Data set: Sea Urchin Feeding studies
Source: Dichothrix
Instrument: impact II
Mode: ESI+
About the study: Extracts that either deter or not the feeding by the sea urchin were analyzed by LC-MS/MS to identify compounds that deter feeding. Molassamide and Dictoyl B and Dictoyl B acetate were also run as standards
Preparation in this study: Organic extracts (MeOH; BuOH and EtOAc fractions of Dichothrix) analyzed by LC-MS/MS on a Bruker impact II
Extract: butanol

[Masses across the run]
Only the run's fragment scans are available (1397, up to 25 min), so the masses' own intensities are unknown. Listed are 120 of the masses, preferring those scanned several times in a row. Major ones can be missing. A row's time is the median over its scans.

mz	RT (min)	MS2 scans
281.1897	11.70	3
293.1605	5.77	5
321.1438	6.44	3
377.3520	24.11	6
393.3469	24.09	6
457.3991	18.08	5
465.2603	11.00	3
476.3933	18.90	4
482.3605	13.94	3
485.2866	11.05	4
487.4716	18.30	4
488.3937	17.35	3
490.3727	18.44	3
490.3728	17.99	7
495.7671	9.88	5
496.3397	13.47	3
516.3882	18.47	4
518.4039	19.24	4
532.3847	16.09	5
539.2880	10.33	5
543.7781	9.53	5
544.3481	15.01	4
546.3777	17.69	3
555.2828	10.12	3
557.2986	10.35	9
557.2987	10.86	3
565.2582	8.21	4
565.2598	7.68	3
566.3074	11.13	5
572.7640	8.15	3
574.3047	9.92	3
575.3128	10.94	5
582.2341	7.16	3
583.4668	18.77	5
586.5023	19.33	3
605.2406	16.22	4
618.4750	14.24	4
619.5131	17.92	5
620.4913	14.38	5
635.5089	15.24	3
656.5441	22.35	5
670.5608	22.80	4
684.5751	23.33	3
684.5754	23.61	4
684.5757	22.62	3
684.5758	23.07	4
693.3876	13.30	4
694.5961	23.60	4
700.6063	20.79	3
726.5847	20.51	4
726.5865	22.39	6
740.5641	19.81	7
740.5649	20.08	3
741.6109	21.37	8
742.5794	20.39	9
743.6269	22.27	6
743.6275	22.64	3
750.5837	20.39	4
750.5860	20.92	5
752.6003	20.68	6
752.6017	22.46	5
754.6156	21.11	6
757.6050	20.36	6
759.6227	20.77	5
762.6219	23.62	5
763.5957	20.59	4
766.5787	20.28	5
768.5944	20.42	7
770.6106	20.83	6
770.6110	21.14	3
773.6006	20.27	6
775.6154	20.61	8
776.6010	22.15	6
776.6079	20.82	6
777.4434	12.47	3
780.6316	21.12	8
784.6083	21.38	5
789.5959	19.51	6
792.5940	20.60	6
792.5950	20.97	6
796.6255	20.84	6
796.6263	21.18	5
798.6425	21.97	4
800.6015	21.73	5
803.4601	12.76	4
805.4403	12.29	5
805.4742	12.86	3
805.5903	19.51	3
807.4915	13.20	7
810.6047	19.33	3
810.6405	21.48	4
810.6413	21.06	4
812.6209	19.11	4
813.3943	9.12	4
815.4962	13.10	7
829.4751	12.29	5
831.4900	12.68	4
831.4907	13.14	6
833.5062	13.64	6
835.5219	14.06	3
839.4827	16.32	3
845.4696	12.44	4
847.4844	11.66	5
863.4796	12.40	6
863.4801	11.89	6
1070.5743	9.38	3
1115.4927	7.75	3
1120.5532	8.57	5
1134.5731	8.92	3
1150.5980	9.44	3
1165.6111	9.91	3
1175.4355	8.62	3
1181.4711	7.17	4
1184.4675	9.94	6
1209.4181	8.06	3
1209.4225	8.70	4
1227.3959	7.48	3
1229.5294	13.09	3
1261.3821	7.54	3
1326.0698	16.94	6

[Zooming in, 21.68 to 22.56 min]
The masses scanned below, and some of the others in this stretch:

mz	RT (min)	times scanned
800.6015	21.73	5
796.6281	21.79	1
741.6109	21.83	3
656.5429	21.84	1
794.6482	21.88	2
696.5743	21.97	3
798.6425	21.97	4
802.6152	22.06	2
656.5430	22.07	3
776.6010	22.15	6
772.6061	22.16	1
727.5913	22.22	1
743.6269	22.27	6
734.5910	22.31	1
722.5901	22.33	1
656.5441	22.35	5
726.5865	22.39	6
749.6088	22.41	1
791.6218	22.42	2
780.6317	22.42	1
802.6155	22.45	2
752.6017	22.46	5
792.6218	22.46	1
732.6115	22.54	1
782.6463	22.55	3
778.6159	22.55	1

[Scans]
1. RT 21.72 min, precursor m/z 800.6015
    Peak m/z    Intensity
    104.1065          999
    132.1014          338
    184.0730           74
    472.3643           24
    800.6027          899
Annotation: Tentative composition C48H82NO8+.
Peak formulas, by exact mass:
- 104.1065: C5H14NO+
- 132.1014: C6H14NO2+
- 800.6027: C48H82NO8+ precursor

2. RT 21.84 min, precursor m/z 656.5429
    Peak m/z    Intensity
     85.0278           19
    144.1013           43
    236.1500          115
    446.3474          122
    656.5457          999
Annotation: Ion C38H74NO7+, likely [M+H]+ of C38H73NO7; structure open. Class: Glycerolipids.
Peak formulas, by exact mass:
- 85.0278: C4H5O2+
- 144.1013: C7H14NO2+
- 236.1500: C10H22NO5+
- 446.3474: C24H48NO6+
- 656.5457: C38H74NO7+ precursor

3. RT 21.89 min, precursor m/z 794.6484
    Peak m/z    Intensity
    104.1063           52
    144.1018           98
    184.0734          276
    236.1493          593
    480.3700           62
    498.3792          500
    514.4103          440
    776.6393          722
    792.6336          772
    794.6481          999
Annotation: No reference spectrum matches. No confident formula. Neutral losses: H2O to 776.6393. Small ions: 144.1018 C7H14NO2+, 104.1063 C5H14NO+.

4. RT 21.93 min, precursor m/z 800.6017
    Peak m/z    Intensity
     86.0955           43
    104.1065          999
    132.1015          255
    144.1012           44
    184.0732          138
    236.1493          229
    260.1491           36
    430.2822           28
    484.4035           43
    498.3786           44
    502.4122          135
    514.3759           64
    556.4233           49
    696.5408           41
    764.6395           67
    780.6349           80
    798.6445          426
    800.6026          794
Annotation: Tentative composition C48H82NO8+.
Peak formulas, by exact mass:
- 86.0955: C5H12N+
- 104.1065: C5H14NO+
- 132.1015: C6H14NO2+
- 144.1012: C7H14NO2+
- 236.1493: C10H22NO5+
- 498.3786: C28H52NO6+
- 696.5408: C40H74NO8+
- 800.6026: C48H82NO8+ precursor

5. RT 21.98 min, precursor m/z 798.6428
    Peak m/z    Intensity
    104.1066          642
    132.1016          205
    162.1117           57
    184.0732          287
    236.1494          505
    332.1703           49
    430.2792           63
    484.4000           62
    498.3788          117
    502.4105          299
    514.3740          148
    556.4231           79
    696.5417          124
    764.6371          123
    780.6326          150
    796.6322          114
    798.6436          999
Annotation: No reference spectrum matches. No confident formula. Neutral losses: H2O to 780.6326. Small ions: 104.1066 C5H14NO+.

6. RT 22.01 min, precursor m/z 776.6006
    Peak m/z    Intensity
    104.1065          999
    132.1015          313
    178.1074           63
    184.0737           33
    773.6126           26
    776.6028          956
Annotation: Tentative composition C46H82NO8+.
Peak formulas, by exact mass:
- 104.1065: C5H14NO+
- 132.1015: C6H14NO2+
- 178.1074: C7H16NO4+
- 776.6028: C46H82NO8+ precursor

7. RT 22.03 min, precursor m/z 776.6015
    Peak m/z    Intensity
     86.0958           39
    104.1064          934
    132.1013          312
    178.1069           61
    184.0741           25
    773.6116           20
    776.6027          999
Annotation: Tentative composition C46H82NO8+.
Peak formulas, by exact mass:
- 86.0958: C5H12N+
- 104.1064: C5H14NO+
- 132.1013: C6H14NO2+
- 178.1069: C7H16NO4+
- 776.6027: C46H82NO8+ precursor

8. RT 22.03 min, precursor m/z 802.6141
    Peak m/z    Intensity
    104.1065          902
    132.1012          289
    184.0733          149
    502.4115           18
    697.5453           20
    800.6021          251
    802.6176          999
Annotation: Ion C48H84NO8+, likely [M+H]+ of C48H83NO8; structure open. Class: Glycerolipids.
Peak formulas, by exact mass:
- 104.1065: C5H14NO+
- 132.1012: C6H14NO2+
- 802.6176: C48H84NO8+ precursor

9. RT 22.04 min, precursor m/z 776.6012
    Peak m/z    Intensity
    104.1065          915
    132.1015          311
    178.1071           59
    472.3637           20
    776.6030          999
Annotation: Tentative composition C46H82NO8+.
Peak formulas, by exact mass:
- 104.1065: C5H14NO+
- 132.1015: C6H14NO2+
- 178.1071: C7H16NO4+
- 776.6030: C46H82NO8+ precursor

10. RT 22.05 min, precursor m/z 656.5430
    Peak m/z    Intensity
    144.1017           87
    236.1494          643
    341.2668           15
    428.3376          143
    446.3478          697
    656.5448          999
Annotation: Level 3: DGTS 28:0 | C38H73NO7 | [M+H]+.
Peak formulas, by exact mass:
- 144.1017: C7H14NO2+
- 236.1494: C10H22NO5+
- 428.3376: C24H46NO5+
- 446.3478: C24H48NO6+
- 656.5448: C38H74NO7+ precursor

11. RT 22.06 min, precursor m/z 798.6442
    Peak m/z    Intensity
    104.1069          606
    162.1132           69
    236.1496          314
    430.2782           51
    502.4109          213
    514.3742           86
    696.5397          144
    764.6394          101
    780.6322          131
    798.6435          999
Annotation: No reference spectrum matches. No confident formula. Neutral losses: H2O to 780.6322. Small ions: 104.1069 C5H14NO+.

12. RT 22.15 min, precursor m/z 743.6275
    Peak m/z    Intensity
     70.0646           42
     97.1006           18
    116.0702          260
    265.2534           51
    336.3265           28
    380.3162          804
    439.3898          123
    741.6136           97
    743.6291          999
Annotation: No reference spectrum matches. Formula candidates: C46H83N2O5+ 0.13. Small ions: 116.0702 C5H10NO2+, 70.0646 C4H8N+.

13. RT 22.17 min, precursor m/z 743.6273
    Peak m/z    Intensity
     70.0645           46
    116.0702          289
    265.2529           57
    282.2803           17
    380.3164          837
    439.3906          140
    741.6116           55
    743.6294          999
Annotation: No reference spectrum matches. Formula candidates: C46H83N2O5+ 0.09. Small ions: 116.0702 C5H10NO2+, 70.0645 C4H8N+.

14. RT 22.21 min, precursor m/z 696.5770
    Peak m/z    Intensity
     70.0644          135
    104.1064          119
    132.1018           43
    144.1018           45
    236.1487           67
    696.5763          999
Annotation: DGTS or DGTA betaine lipid; DGTS 31:1; C41H77NO7; [M+H]+. Sum composition; the individual chains are not resolved.
Peak formulas, by exact mass:
- 70.0644: C4H8N+
- 132.1018: C6H14NO2+
- 144.1018: C7H14NO2+
- 236.1487: C10H22NO5+
- 696.5763: C41H78NO7+ precursor

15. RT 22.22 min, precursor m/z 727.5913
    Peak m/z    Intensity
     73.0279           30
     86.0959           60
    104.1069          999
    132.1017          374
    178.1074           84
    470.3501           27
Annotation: Tentative composition C42H80NO8+.

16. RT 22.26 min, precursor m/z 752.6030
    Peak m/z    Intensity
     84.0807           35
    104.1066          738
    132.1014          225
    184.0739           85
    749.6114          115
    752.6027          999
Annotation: Tentative composition C44H82NO8+.
Peak formulas, by exact mass:
- 84.0807: C5H10N+
- 104.1066: C5H14NO+
- 132.1014: C6H14NO2+
- 752.6027: C44H82NO8+ precursor

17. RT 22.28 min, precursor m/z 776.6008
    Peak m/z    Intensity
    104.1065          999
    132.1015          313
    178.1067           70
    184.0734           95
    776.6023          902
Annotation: Tentative composition C46H82NO8+.
Peak formulas, by exact mass:
- 104.1065: C5H14NO+
- 132.1015: C6H14NO2+
- 178.1067: C7H16NO4+
- 776.6023: C46H82NO8+ precursor

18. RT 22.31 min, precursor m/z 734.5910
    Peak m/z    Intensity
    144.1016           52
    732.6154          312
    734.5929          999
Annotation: Tentative composition C44H80NO7+. This ion alone may not settle the call.

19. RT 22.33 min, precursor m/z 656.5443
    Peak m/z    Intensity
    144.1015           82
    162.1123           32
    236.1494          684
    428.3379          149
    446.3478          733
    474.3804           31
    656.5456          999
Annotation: [M+H]+ of DGTS 28:0, C38H73NO7 (rule-based lipid annotation).
Peak formulas, by exact mass:
- 144.1015: C7H14NO2+
- 162.1123: C7H16NO3+
- 236.1494: C10H22NO5+
- 428.3379: C24H46NO5+
- 446.3478: C24H48NO6+
- 474.3804: C26H52NO6+
- 656.5456: C38H74NO7+ precursor

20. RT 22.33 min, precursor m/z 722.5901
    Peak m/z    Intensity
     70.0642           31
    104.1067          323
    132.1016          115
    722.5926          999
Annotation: Tentative composition C41H81NNaO7+. This ion alone may not settle the call.
Peak formulas, by exact mass:
- 70.0642: C4H8N+
- 104.1067: C5H14NO+
- 132.1016: C6H14NO2+
- 722.5926: C41H81NNaO7+ precursor

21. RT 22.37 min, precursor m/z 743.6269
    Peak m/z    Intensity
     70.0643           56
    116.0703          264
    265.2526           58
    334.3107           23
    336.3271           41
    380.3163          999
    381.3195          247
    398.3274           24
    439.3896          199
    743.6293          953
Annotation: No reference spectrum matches. No confident formula. Small ions: 116.0703 C5H10NO2+, 70.0643 C4H8N+.

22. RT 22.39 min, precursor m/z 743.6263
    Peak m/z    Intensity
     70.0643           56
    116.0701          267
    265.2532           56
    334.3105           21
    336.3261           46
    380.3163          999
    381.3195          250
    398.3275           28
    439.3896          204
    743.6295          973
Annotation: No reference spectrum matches. No confident formula. Small ions: 116.0701 C5H10NO2+, 70.0643 C4H8N+.

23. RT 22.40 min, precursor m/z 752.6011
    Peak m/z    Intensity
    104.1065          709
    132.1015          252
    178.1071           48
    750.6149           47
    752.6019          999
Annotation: Tentative composition C44H82NO8+.
Peak formulas, by exact mass:
- 104.1065: C5H14NO+
- 132.1015: C6H14NO2+
- 178.1071: C7H16NO4+
- 752.6019: C44H82NO8+ precursor

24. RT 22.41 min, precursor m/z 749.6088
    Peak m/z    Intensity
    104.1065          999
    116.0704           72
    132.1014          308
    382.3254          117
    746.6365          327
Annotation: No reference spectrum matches. No confident formula. Small ions: 116.0704 C5H10NO2+, 104.1065 C5H14NO+.

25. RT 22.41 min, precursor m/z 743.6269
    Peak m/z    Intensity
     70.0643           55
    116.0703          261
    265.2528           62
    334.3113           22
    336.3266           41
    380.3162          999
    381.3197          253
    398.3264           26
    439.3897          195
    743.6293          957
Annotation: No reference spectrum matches. No confident formula. Small ions: 116.0703 C5H10NO2+, 70.0643 C4H8N+.

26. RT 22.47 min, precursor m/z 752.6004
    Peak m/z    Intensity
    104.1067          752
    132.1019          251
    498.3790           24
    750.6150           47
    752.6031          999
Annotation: Tentative composition C44H82NO8+.
Peak formulas, by exact mass:
- 104.1067: C5H14NO+
- 132.1019: C6H14NO2+
- 752.6031: C44H82NO8+ precursor

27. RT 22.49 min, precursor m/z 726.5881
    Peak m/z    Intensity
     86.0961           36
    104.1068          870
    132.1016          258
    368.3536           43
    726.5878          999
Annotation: Tentative composition C42H80NO8+.
Peak formulas, by exact mass:
- 86.0961: C5H12N+
- 104.1068: C5H14NO+
- 132.1016: C6H14NO2+
- 726.5878: C42H80NO8+ precursor

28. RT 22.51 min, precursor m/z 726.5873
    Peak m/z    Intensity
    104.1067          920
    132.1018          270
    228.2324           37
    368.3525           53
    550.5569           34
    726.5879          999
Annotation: Tentative composition C42H80NO8+.
Peak formulas, by exact mass:
- 104.1067: C5H14NO+
- 132.1018: C6H14NO2+
- 228.2324: C14H30NO+
- 368.3525: C23H46NO2+
- 726.5879: C42H80NO8+ precursor

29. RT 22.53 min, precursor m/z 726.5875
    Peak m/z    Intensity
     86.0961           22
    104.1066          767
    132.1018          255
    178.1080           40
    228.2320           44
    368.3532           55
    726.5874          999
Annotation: Tentative composition C42H80NO8+.
Peak formulas, by exact mass:
- 104.1066: C5H14NO+
- 132.1018: C6H14NO2+
- 228.2320: C14H30NO+
- 368.3532: C23H46NO2+
- 726.5874: C42H80NO8+ precursor

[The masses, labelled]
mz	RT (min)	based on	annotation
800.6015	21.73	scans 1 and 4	tentatively C48H82NO8+
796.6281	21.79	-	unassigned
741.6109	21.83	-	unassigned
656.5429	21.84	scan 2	probably C38H73NO7 [M+H]+
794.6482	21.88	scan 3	unassigned
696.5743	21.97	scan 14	DGTS 31:1, C41H77NO7 [M+H]+
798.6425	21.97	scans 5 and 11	unassigned
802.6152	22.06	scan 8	probably C48H83NO8 [M+H]+
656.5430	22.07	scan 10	DGTS 28:0, C38H73NO7 [M+H]+
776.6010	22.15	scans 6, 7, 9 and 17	tentatively C46H82NO8+
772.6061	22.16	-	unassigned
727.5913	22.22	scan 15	perhaps an isotope peak of C42H80NO8+
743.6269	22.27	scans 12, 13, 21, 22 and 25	unassigned
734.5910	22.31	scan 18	tentatively C44H80NO7+
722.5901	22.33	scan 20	tentatively C41H81NNaO7+
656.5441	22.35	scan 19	DGTS 28:0, C38H73NO7 [M+H]+
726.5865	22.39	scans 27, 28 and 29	tentatively C42H80NO8+
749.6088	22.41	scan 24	unassigned
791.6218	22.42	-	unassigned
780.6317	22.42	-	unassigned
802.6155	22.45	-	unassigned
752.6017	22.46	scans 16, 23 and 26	tentatively C44H82NO8+
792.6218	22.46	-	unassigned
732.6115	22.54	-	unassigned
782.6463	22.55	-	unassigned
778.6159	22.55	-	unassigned